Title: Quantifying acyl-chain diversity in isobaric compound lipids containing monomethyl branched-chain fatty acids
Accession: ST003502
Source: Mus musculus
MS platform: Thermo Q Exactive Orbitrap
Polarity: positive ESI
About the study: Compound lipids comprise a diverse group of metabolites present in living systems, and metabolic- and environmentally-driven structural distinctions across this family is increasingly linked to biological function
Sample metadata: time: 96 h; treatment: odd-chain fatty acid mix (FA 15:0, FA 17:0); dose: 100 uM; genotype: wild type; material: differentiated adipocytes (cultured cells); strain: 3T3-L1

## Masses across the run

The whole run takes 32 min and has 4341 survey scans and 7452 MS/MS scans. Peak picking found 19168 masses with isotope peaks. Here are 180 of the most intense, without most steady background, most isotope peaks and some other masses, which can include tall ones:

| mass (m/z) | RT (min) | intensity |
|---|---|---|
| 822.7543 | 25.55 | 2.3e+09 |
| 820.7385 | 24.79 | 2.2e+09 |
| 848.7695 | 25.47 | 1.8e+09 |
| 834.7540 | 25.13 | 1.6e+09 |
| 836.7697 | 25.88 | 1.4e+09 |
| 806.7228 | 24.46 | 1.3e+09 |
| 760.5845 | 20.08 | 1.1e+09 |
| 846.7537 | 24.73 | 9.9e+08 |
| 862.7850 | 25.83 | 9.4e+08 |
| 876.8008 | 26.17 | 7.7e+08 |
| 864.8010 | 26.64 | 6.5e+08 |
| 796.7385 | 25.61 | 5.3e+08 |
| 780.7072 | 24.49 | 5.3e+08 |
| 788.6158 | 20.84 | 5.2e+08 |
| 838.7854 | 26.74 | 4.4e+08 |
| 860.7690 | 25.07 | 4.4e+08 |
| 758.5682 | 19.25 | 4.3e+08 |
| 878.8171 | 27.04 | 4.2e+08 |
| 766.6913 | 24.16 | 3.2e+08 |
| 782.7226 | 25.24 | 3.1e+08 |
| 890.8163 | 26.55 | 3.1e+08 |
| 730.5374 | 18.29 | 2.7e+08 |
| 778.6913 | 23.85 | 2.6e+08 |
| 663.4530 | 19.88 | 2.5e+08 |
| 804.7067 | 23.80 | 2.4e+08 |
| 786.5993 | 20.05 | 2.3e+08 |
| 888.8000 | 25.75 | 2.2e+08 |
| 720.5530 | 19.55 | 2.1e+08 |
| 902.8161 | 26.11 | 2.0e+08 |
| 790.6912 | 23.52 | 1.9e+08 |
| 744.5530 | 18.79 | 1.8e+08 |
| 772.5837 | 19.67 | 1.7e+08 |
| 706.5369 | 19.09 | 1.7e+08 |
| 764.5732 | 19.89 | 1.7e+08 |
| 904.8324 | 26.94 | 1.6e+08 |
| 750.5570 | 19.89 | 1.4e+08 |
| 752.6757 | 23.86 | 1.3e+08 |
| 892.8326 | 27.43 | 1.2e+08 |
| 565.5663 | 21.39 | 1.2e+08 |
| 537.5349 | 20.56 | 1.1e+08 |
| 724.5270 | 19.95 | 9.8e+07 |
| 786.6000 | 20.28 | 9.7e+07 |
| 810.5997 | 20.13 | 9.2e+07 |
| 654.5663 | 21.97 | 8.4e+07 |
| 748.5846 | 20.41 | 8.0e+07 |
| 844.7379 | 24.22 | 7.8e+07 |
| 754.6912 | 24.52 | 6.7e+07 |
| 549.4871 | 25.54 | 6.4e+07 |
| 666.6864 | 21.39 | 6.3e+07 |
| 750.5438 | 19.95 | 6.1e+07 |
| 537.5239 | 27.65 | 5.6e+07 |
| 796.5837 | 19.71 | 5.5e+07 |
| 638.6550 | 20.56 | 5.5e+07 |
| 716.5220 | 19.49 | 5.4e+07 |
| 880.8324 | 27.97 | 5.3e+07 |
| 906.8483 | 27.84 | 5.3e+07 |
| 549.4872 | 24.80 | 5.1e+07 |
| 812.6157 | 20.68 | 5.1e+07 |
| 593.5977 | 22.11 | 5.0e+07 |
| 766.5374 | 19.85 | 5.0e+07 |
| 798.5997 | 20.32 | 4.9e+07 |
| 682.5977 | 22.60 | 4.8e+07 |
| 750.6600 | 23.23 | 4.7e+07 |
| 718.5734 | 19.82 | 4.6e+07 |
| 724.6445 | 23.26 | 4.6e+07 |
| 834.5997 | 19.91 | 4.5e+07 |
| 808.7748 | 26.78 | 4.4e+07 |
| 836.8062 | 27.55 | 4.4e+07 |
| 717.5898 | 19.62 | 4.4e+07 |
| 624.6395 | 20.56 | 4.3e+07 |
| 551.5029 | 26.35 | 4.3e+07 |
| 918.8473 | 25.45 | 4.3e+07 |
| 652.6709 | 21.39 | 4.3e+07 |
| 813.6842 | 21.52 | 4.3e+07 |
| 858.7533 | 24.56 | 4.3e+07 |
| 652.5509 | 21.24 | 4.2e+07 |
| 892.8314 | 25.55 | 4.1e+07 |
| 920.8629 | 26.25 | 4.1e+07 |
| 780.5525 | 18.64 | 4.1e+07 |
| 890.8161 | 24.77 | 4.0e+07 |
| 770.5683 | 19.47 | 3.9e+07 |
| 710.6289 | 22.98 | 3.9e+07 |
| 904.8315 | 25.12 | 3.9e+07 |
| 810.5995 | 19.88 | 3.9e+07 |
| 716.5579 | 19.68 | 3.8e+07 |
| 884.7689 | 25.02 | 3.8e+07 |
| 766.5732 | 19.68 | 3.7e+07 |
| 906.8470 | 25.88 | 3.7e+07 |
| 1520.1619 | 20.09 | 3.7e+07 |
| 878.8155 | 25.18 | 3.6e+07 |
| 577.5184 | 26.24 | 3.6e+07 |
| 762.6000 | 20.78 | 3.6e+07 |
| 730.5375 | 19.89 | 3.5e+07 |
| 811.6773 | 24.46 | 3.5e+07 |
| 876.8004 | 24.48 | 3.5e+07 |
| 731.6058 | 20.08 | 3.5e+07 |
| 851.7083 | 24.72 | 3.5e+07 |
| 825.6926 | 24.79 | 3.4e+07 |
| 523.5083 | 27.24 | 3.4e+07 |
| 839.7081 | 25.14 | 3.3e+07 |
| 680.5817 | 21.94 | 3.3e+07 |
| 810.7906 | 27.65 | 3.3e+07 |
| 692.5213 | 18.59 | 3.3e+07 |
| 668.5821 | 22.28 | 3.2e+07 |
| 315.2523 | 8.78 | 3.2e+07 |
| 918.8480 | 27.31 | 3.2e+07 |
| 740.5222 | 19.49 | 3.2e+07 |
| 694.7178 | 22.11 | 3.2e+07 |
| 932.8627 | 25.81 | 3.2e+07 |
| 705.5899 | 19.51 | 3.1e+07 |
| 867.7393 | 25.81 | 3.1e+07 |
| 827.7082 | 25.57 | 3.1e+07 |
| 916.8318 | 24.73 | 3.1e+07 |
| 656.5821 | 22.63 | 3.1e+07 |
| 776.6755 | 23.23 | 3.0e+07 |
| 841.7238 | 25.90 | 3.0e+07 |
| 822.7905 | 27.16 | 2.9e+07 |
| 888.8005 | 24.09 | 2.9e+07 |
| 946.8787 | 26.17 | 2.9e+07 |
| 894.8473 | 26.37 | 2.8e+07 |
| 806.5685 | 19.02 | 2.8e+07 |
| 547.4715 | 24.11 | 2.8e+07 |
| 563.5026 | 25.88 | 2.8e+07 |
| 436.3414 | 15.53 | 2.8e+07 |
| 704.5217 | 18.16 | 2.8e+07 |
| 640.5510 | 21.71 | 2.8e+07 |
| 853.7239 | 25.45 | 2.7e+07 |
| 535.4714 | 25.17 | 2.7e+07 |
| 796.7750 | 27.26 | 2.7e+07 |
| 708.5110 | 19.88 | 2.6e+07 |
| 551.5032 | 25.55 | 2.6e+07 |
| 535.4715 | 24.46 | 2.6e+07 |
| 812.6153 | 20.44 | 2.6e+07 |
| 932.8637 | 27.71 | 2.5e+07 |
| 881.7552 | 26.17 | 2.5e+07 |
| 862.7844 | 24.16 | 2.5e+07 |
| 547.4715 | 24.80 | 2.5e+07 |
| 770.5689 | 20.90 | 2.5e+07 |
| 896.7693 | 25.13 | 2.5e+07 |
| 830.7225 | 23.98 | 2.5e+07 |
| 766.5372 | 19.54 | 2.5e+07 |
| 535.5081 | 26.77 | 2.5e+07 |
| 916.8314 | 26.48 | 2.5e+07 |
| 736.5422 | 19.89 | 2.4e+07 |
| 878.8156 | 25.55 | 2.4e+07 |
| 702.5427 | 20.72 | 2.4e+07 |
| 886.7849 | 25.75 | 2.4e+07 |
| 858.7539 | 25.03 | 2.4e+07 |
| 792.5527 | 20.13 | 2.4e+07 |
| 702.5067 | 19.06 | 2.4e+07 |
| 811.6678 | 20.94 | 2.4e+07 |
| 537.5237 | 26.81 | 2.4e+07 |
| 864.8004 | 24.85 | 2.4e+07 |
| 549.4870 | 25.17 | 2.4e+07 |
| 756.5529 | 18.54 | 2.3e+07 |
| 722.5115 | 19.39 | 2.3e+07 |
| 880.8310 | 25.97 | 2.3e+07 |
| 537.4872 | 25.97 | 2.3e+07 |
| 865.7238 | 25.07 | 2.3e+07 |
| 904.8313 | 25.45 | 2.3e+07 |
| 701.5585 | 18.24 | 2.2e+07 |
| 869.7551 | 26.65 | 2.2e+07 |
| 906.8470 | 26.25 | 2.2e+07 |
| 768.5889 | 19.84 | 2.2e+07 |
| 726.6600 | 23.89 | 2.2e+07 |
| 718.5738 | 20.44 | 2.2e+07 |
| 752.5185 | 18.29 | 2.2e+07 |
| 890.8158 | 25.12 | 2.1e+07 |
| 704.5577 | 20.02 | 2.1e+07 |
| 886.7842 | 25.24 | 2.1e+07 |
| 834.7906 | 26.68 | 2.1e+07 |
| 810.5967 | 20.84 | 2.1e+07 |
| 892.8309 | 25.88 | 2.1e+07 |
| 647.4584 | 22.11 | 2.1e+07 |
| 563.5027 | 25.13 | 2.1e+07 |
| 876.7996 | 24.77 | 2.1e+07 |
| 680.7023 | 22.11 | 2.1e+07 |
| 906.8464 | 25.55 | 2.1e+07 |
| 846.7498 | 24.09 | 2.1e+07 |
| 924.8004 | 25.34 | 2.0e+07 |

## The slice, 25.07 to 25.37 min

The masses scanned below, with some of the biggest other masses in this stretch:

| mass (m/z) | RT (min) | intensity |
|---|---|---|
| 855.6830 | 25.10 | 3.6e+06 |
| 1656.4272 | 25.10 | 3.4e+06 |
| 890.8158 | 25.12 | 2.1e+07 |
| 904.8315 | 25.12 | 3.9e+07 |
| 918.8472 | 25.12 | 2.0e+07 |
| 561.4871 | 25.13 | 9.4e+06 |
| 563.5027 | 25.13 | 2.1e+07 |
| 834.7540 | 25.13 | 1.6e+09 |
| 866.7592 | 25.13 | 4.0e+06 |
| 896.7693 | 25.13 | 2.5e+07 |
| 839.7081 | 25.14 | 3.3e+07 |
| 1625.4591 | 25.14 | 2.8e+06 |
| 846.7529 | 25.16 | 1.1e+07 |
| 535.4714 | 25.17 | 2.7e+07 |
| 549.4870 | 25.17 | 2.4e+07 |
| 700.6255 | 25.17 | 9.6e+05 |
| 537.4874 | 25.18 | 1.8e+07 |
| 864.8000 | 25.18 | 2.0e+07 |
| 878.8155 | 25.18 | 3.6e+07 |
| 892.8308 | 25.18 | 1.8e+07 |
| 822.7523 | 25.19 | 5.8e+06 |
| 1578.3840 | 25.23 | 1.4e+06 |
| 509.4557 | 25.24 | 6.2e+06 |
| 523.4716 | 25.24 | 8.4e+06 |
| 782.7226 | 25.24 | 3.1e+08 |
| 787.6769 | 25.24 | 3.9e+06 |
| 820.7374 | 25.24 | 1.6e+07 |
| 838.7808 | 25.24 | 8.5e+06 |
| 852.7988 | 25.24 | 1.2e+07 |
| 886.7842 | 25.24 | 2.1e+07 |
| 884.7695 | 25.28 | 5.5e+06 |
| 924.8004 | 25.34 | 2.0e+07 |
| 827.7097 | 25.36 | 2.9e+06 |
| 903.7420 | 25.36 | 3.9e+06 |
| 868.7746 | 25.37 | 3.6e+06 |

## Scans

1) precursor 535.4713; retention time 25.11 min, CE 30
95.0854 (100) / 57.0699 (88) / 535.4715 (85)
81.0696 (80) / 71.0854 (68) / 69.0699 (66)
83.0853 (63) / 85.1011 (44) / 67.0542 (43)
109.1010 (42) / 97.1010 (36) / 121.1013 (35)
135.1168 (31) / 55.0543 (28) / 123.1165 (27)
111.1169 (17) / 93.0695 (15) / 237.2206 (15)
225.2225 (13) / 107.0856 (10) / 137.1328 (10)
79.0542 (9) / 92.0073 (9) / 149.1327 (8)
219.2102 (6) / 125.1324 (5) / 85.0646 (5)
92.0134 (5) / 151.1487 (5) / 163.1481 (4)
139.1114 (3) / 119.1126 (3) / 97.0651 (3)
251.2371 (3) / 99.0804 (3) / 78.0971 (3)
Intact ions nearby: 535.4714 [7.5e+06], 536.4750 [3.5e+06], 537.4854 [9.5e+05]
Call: Ion formula C34H63O4+; adduct and structure open. Class: Glycerolipids.
Peak assignments: 535.4715: precursor; 237.2206: C16H29O+; 219.2102: C16H27+; 151.1487: C11H19+; 149.1327: C11H17+; 137.1328: C10H17+; 135.1168: C10H15+; 125.1324: C9H17+; 123.1165: C9H15+; 121.1013: C9H13+; 111.1169: C8H15+; 109.1010: C8H13+; 107.0856: C8H11+; 97.1010: C7H13+; 95.0854: C7H11+; 93.0695: C7H9+; 85.1011: C6H13+; 85.0646: C5H9O+; 83.0853: C6H11+; 81.0696: C6H9+; 79.0542: C6H7+; 71.0854: C5H11+; 69.0699: C5H9+; 67.0542: C5H7+; 57.0699: C4H9+; 55.0543: C4H7+

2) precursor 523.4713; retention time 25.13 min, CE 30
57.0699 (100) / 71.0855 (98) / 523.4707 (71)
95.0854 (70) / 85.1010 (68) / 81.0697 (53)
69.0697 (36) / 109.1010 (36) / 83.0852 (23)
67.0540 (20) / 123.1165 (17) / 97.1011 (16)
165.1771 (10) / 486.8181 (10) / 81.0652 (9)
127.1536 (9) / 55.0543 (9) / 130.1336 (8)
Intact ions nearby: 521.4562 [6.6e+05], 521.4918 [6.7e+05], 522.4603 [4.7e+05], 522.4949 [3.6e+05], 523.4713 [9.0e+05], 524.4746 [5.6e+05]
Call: Ion formula C33H63O4+; adduct and structure open. Class: Glycerolipids.
Peak assignments: 523.4707: precursor; 123.1165: C9H15+; 109.1010: C8H13+; 97.1011: C7H13+; 95.0854: C7H11+; 85.1010: C6H13+; 83.0852: C6H11+; 81.0697: C6H9+; 71.0855: C5H11+; 69.0697: C5H9+; 67.0540: C5H7+; 57.0699: C4H9+; 55.0543: C4H7+

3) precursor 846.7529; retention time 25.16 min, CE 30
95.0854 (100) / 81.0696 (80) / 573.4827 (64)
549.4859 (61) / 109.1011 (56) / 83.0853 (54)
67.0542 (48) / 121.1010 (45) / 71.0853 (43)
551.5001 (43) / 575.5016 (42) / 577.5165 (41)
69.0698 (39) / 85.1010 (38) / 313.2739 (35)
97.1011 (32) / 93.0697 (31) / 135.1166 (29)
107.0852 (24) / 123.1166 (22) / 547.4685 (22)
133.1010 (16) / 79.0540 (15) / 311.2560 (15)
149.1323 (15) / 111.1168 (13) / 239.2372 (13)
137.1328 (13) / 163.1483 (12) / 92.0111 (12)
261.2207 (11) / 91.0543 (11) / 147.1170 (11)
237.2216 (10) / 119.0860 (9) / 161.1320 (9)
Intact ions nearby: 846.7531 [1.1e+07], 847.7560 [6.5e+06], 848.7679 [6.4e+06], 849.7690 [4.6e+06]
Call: Level 3: TG 50:3 | C53H96O6 | [M+NH4]+. Only the total of carbons and double bonds is known.
Peak assignments: 577.5165: C37H69O4+; 575.5016: C37H67O4+; 551.5001: C35H67O4+; 549.4859: C35H65O4+; 313.2739: C19H37O3+; 261.2207: C18H29O+; 239.2372: C16H31O+; 237.2216: C16H29O+; 163.1483: C12H19+; 161.1320: C12H17+; 149.1323: C11H17+; 147.1170: C11H15+; 137.1328: C10H17+; 135.1166: C10H15+; 133.1010: C10H13+; 123.1166: C9H15+; 121.1010: C9H13+; 119.0860: C9H11+; 111.1168: C8H15+; 109.1011: C8H13+; 107.0852: C8H11+; 97.1011: C7H13+; 95.0854: C7H11+; 93.0697: C7H9+; 91.0543: C7H7+; 85.1010: C6H13+; 83.0853: C6H11+; 81.0696: C6H9+; 79.0540: C6H7+; 71.0853: C5H11+; 69.0698: C5H9+; 67.0542: C5H7+

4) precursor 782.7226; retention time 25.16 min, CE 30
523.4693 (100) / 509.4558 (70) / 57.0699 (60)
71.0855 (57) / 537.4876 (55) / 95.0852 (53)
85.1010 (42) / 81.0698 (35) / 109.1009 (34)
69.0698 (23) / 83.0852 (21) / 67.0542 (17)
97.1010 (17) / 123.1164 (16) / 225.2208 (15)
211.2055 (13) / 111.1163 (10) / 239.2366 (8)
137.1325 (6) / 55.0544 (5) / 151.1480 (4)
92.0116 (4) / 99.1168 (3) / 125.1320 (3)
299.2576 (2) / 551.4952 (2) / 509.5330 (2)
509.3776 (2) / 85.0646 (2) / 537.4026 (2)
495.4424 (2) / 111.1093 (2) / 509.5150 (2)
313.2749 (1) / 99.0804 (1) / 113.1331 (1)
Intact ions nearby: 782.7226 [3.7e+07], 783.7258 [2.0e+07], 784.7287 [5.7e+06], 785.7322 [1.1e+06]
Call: triacylglycerol; TG 45:0; C48H92O6; [M+NH4]+. Sum composition; the individual chains are not resolved.
Peak assignments: 537.4876: C34H65O4+; 523.4693: C33H63O4+; 509.4558: C32H61O4+; 239.2366: C16H31O+; 225.2208: C15H29O+; 211.2055: C14H27O+; 137.1325: C10H17+; 123.1164: C9H15+; 111.1163: C8H15+; 109.1009: C8H13+; 97.1010: C7H13+; 95.0852: C7H11+; 85.1010: C6H13+; 83.0852: C6H11+; 81.0698: C6H9+; 71.0855: C5H11+; 69.0698: C5H9+; 67.0542: C5H7+; 57.0699: C4H9+; 55.0544: C4H7+

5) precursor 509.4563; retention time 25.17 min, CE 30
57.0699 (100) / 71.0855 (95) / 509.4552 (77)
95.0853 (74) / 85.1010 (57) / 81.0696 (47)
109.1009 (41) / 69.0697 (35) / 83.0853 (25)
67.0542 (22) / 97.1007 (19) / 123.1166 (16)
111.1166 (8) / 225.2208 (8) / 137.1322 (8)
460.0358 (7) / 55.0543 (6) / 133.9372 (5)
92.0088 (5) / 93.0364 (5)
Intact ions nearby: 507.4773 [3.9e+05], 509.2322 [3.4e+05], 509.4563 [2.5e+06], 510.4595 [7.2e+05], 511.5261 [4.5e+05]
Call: Comes out with scan 4, which has this ion among its fragments, so it may be a piece broken off in the ion source. From this scan alone: Ion formula C32H61O4+; adduct and structure open. Class: Glycerolipids.
Peak assignments: 509.4552: precursor; 225.2208: C15H29O+; 137.1322: C10H17+; 123.1166: C9H15+; 111.1166: C8H15+; 109.1009: C8H13+; 97.1007: C7H13+; 95.0853: C7H11+; 85.1010: C6H13+; 83.0853: C6H11+; 81.0696: C6H9+; 71.0855: C5H11+; 69.0697: C5H9+; 67.0542: C5H7+; 57.0699: C4H9+; 55.0543: C4H7+

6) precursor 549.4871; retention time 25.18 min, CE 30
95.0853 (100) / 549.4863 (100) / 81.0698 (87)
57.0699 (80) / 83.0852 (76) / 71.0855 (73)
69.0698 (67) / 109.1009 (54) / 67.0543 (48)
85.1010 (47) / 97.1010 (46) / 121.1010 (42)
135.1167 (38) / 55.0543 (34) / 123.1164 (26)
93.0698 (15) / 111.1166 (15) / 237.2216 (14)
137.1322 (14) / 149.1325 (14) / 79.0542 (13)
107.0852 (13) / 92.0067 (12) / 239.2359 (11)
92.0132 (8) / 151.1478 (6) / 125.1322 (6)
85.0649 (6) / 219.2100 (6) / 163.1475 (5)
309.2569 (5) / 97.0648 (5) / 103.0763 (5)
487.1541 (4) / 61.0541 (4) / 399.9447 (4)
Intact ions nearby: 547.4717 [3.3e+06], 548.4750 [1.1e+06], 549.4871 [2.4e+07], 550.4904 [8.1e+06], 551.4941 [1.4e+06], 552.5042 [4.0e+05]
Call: Ion formula C35H65O4+; adduct and structure open. Class: Glycerolipids.
Peak assignments: 549.4863: precursor; 239.2359: C16H31O+; 237.2216: C16H29O+; 219.2100: C16H27+; 163.1475: C12H19+; 151.1478: C11H19+; 149.1325: C11H17+; 137.1322: C10H17+; 135.1167: C10H15+; 125.1322: C9H17+; 123.1164: C9H15+; 121.1010: C9H13+; 111.1166: C8H15+; 109.1009: C8H13+; 107.0852: C8H11+; 97.1010: C7H13+; 97.0648: C6H9O+; 95.0853: C7H11+; 93.0698: C7H9+; 85.1010: C6H13+; 85.0649: C5H9O+; 83.0852: C6H11+; 81.0698: C6H9+; 79.0542: C6H7+; 71.0855: C5H11+; 69.0698: C5H9+; 67.0543: C5H7+; 57.0699: C4H9+; 55.0543: C4H7+

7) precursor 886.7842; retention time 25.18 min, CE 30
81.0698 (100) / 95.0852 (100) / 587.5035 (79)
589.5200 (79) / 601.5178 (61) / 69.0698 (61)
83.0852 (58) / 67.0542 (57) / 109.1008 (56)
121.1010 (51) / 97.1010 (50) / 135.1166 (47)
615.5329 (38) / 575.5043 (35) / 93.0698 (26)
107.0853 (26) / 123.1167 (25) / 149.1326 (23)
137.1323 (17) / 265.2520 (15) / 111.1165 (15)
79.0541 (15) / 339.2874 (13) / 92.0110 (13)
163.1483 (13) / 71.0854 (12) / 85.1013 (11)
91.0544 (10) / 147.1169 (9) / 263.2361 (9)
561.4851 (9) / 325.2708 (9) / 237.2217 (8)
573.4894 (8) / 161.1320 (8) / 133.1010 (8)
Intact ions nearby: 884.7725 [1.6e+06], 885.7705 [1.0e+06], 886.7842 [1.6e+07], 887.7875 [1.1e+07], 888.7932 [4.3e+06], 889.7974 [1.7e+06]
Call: Ion formula probably C56H104NO6+.
Peak assignments: 615.5329: C40H71O4+; 601.5178: C39H69O4+; 587.5035: C38H67O4+; 561.4851: C36H65O4+; 339.2874: C21H39O3+; 265.2520: C18H33O+; 263.2361: C18H31O+; 237.2217: C16H29O+; 163.1483: C12H19+; 161.1320: C12H17+; 149.1326: C11H17+; 147.1169: C11H15+; 137.1323: C10H17+; 135.1166: C10H15+; 133.1010: C10H13+; 123.1167: C9H15+; 121.1010: C9H13+; 111.1165: C8H15+; 109.1008: C8H13+; 107.0853: C8H11+; 97.1010: C7H13+; 95.0852: C7H11+; 93.0698: C7H9+; 91.0544: C7H7+; 85.1013: C6H13+; 83.0852: C6H11+; 81.0698: C6H9+; 79.0541: C6H7+; 71.0854: C5H11+; 69.0698: C5H9+; 67.0542: C5H7+

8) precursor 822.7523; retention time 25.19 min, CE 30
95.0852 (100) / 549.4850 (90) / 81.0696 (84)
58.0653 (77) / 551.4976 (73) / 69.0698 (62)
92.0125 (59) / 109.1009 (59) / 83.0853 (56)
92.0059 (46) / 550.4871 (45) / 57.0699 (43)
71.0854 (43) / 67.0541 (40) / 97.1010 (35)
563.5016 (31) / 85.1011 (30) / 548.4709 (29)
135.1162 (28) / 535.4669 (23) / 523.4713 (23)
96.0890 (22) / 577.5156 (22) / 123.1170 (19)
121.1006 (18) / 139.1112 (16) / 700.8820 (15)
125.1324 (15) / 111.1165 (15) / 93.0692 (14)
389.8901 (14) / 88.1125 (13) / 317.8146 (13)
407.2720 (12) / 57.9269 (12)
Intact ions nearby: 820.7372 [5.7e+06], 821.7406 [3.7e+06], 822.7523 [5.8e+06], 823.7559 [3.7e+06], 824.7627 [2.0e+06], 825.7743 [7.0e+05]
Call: Ion formula C51H100NO6+; adduct and structure open. Class: Glycerolipids.
Peak assignments: 577.5156: C37H69O4+; 563.5016: C36H67O4+; 549.4850: C35H65O4+; 523.4713: C33H63O4+; 139.1112: C9H15O+; 135.1162: C10H15+; 125.1324: C9H17+; 123.1170: C9H15+; 121.1006: C9H13+; 111.1165: C8H15+; 109.1009: C8H13+; 97.1010: C7H13+; 95.0852: C7H11+; 93.0692: C7H9+; 85.1011: C6H13+; 83.0853: C6H11+; 81.0696: C6H9+; 71.0854: C5H11+; 69.0698: C5H9+; 67.0541: C5H7+; 57.0699: C4H9+

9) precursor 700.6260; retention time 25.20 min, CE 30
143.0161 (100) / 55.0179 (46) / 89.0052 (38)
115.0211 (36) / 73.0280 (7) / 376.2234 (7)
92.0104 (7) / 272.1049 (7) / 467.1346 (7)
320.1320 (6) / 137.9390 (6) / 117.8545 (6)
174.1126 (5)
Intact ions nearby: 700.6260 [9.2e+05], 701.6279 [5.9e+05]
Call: Small ions: 174.1126 C8H16NO3+, 73.0280 C3H5O2+, 55.0179 C3H3O+. Tentative formulas, best first: C42H86NO4S+, score 0.10. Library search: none.

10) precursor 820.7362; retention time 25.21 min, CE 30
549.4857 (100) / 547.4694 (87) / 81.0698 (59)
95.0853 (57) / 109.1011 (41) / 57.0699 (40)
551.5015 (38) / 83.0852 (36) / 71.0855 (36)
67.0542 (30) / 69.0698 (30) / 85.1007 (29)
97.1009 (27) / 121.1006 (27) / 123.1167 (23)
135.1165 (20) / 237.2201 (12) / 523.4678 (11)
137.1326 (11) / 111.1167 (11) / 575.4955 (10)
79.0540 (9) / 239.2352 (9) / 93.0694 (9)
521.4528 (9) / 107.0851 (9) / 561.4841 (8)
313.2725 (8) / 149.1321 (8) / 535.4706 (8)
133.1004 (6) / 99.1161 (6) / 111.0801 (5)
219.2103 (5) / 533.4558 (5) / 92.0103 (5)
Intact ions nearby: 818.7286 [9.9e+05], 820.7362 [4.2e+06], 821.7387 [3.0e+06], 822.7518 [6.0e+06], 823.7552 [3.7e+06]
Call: Level 3: TG 48:2 | C51H94O6 | [M+NH4]+.
Peak assignments: 551.5015: C35H67O4+; 549.4857: C35H65O4+; 547.4694: C35H63O4+; 535.4706: C34H63O4+; 533.4558: C34H61O4+; 313.2725: C19H37O3+; 237.2201: C16H29O+; 219.2103: C16H27+; 149.1321: C11H17+; 137.1326: C10H17+; 135.1165: C10H15+; 133.1004: C10H13+; 123.1167: C9H15+; 121.1006: C9H13+; 111.1167: C8H15+; 111.0801: C7H11O+; 109.1011: C8H13+; 107.0851: C8H11+; 99.1161: C7H15+; 97.1009: C7H13+; 95.0853: C7H11+; 93.0694: C7H9+; 85.1007: C6H13+; 83.0852: C6H11+; 81.0698: C6H9+; 79.0540: C6H7+; 71.0855: C5H11+; 69.0698: C5H9+; 67.0542: C5H7+; 57.0699: C4H9+

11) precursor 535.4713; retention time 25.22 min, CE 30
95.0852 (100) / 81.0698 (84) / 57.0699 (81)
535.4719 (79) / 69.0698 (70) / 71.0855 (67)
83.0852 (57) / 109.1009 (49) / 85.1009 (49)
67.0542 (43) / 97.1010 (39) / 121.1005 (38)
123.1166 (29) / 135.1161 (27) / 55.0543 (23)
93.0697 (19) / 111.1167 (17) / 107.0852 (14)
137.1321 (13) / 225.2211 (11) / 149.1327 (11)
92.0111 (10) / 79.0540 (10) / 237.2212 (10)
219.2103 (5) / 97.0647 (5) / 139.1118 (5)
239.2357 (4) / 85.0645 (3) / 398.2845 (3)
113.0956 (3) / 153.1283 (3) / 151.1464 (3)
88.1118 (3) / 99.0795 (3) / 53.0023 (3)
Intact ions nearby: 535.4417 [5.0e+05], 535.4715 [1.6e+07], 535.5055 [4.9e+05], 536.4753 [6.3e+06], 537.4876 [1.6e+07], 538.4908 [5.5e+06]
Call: Ion formula C34H63O4+; adduct and structure open. Class: Glycerolipids.
Peak assignments: 535.4719: precursor; 239.2357: C16H31O+; 237.2212: C16H29O+; 225.2211: C15H29O+; 219.2103: C16H27+; 149.1327: C11H17+; 139.1118: C9H15O+; 137.1321: C10H17+; 135.1161: C10H15+; 123.1166: C9H15+; 121.1005: C9H13+; 111.1167: C8H15+; 109.1009: C8H13+; 107.0852: C8H11+; 97.1010: C7H13+; 97.0647: C6H9O+; 95.0852: C7H11+; 93.0697: C7H9+; 85.1009: C6H13+; 83.0852: C6H11+; 81.0698: C6H9+; 79.0540: C6H7+; 71.0855: C5H11+; 69.0698: C5H9+; 67.0542: C5H7+; 57.0699: C4H9+; 55.0543: C4H7+

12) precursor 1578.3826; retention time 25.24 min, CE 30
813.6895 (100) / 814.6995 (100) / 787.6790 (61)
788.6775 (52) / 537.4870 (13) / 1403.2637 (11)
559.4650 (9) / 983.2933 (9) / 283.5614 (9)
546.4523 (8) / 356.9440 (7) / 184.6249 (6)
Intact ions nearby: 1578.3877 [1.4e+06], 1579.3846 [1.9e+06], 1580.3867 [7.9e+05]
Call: Ion formula probably C100H185O12+. Another ion of the same compound would help confirm this. Some main peaks are unassigned, so the spectrum may be mixed.

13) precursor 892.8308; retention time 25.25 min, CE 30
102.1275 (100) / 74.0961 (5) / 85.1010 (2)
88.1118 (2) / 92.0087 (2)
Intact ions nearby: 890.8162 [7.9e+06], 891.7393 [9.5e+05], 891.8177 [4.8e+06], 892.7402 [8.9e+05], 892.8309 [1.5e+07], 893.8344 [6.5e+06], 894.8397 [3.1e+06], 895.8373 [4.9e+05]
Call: Ion formula probably C56H110NO6+.

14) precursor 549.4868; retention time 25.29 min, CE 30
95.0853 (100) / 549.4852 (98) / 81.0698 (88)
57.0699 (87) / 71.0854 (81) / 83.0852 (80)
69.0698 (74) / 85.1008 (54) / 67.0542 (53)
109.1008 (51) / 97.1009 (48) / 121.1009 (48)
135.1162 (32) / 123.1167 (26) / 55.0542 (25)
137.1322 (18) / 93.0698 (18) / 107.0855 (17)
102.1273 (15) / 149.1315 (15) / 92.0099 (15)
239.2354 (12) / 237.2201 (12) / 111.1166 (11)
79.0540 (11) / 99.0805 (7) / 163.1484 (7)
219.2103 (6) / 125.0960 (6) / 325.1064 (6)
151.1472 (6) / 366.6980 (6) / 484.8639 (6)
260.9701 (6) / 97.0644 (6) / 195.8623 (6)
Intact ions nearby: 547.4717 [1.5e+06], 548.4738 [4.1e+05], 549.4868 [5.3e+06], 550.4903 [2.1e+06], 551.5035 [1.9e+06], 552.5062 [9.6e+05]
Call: C35H65O4+; most likely C35H66O5 as [M+H-H2O]+. No structure assigned. Class: Glycerolipids.
Peak assignments: 549.4852: precursor; 239.2354: C16H31O+; 237.2201: C16H29O+; 219.2103: C16H27+; 163.1484: C12H19+; 151.1472: C11H19+; 149.1315: C11H17+; 137.1322: C10H17+; 135.1162: C10H15+; 125.0960: C8H13O+; 123.1167: C9H15+; 121.1009: C9H13+; 111.1166: C8H15+; 109.1008: C8H13+; 107.0855: C8H11+; 99.0805: C6H11O+; 97.1009: C7H13+; 97.0644: C6H9O+; 95.0853: C7H11+; 93.0698: C7H9+; 85.1008: C6H13+; 83.0852: C6H11+; 81.0698: C6H9+; 79.0540: C6H7+; 71.0854: C5H11+; 69.0698: C5H9+; 67.0542: C5H7+; 57.0699: C4H9+; 55.0542: C4H7+

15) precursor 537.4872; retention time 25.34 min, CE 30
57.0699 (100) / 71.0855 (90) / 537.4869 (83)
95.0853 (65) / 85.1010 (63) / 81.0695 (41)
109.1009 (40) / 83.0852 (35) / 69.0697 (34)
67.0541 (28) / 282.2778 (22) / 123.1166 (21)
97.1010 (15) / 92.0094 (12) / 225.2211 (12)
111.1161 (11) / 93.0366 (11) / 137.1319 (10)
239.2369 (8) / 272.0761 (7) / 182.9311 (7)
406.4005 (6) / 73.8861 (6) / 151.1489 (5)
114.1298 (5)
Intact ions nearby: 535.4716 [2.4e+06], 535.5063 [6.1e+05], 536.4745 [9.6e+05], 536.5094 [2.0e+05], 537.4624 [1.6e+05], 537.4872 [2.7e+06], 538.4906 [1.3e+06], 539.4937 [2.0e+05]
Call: Ion formula probably C34H65O4+.
Peak assignments: 537.4869: precursor; 239.2369: C16H31O+; 225.2211: C15H29O+; 137.1319: C10H17+; 123.1166: C9H15+; 111.1161: C8H15+; 109.1009: C8H13+; 97.1010: C7H13+; 95.0853: C7H11+; 85.1010: C6H13+; 83.0852: C6H11+; 81.0695: C6H9+; 71.0855: C5H11+; 69.0697: C5H9+; 67.0541: C5H7+; 57.0699: C4H9+

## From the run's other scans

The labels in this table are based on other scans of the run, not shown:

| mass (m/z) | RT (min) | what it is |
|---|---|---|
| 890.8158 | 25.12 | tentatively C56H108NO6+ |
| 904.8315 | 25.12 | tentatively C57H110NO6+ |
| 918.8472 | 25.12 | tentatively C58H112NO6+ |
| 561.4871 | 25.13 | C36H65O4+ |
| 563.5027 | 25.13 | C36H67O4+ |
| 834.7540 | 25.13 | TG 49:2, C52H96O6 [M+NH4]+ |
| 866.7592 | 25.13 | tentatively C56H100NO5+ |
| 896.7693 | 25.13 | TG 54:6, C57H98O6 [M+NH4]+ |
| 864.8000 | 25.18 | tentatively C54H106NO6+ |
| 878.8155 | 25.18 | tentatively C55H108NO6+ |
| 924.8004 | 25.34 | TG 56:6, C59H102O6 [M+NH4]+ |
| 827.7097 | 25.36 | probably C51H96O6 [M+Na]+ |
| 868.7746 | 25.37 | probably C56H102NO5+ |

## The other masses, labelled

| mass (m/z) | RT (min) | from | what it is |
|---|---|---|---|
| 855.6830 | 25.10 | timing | probably [M+K]+ of the molecule that gives 834.7540 (TG 49:2) |
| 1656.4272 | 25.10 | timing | probably [2M+Na]+ of the molecule that gives 834.7540 (TG 49:2) |
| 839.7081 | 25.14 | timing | probably [M+Na]+ of the molecule that gives 834.7540 (TG 49:2) |
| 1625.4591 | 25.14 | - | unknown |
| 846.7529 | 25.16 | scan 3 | TG 50:3, C53H96O6 [M+NH4]+ |
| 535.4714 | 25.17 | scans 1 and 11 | C34H63O4+ |
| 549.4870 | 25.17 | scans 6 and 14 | probably C35H66O5 [M+H-H2O]+ |
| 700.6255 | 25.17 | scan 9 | unknown |
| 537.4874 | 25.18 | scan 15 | tentatively C34H65O4+ |
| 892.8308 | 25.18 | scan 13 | tentatively C56H110NO6+ |
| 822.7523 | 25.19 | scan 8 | C51H100NO6+ |
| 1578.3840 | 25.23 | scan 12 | tentatively C100H185O12+ (the spectrum may be mixed) |
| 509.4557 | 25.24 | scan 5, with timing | C32H61O4+, probably an in-source fragment of the molecule that gives 782.7226 (TG 45:0) |
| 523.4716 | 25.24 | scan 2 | C33H63O4+ |
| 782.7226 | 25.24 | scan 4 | TG 45:0, C48H92O6 [M+NH4]+ |
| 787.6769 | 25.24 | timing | probably [M+Na]+ of the molecule that gives 782.7226 (TG 45:0) |
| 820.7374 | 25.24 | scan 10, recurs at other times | TG 48:2, C51H94O6 [M+NH4]+ (perhaps background, or a peak's tail) |
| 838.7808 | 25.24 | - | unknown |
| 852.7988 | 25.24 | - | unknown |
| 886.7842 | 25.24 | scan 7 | tentatively C56H104NO6+ |
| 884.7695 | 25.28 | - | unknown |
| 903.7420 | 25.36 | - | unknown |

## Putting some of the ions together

- At 25.13 min, 4 masses probably come from one molecule, TG 49:2 (C52H96O6): 834.7540 [M+NH4]+, 839.7081 [M+Na]+, 855.6830 [M+K]+ and 1656.4272 [2M+Na]+.
- At 25.24 min, 3 masses probably come from one molecule, TG 45:0 (C48H92O6): 782.7226 [M+NH4]+, 787.6769 [M+Na]+ and 509.4557 fragment.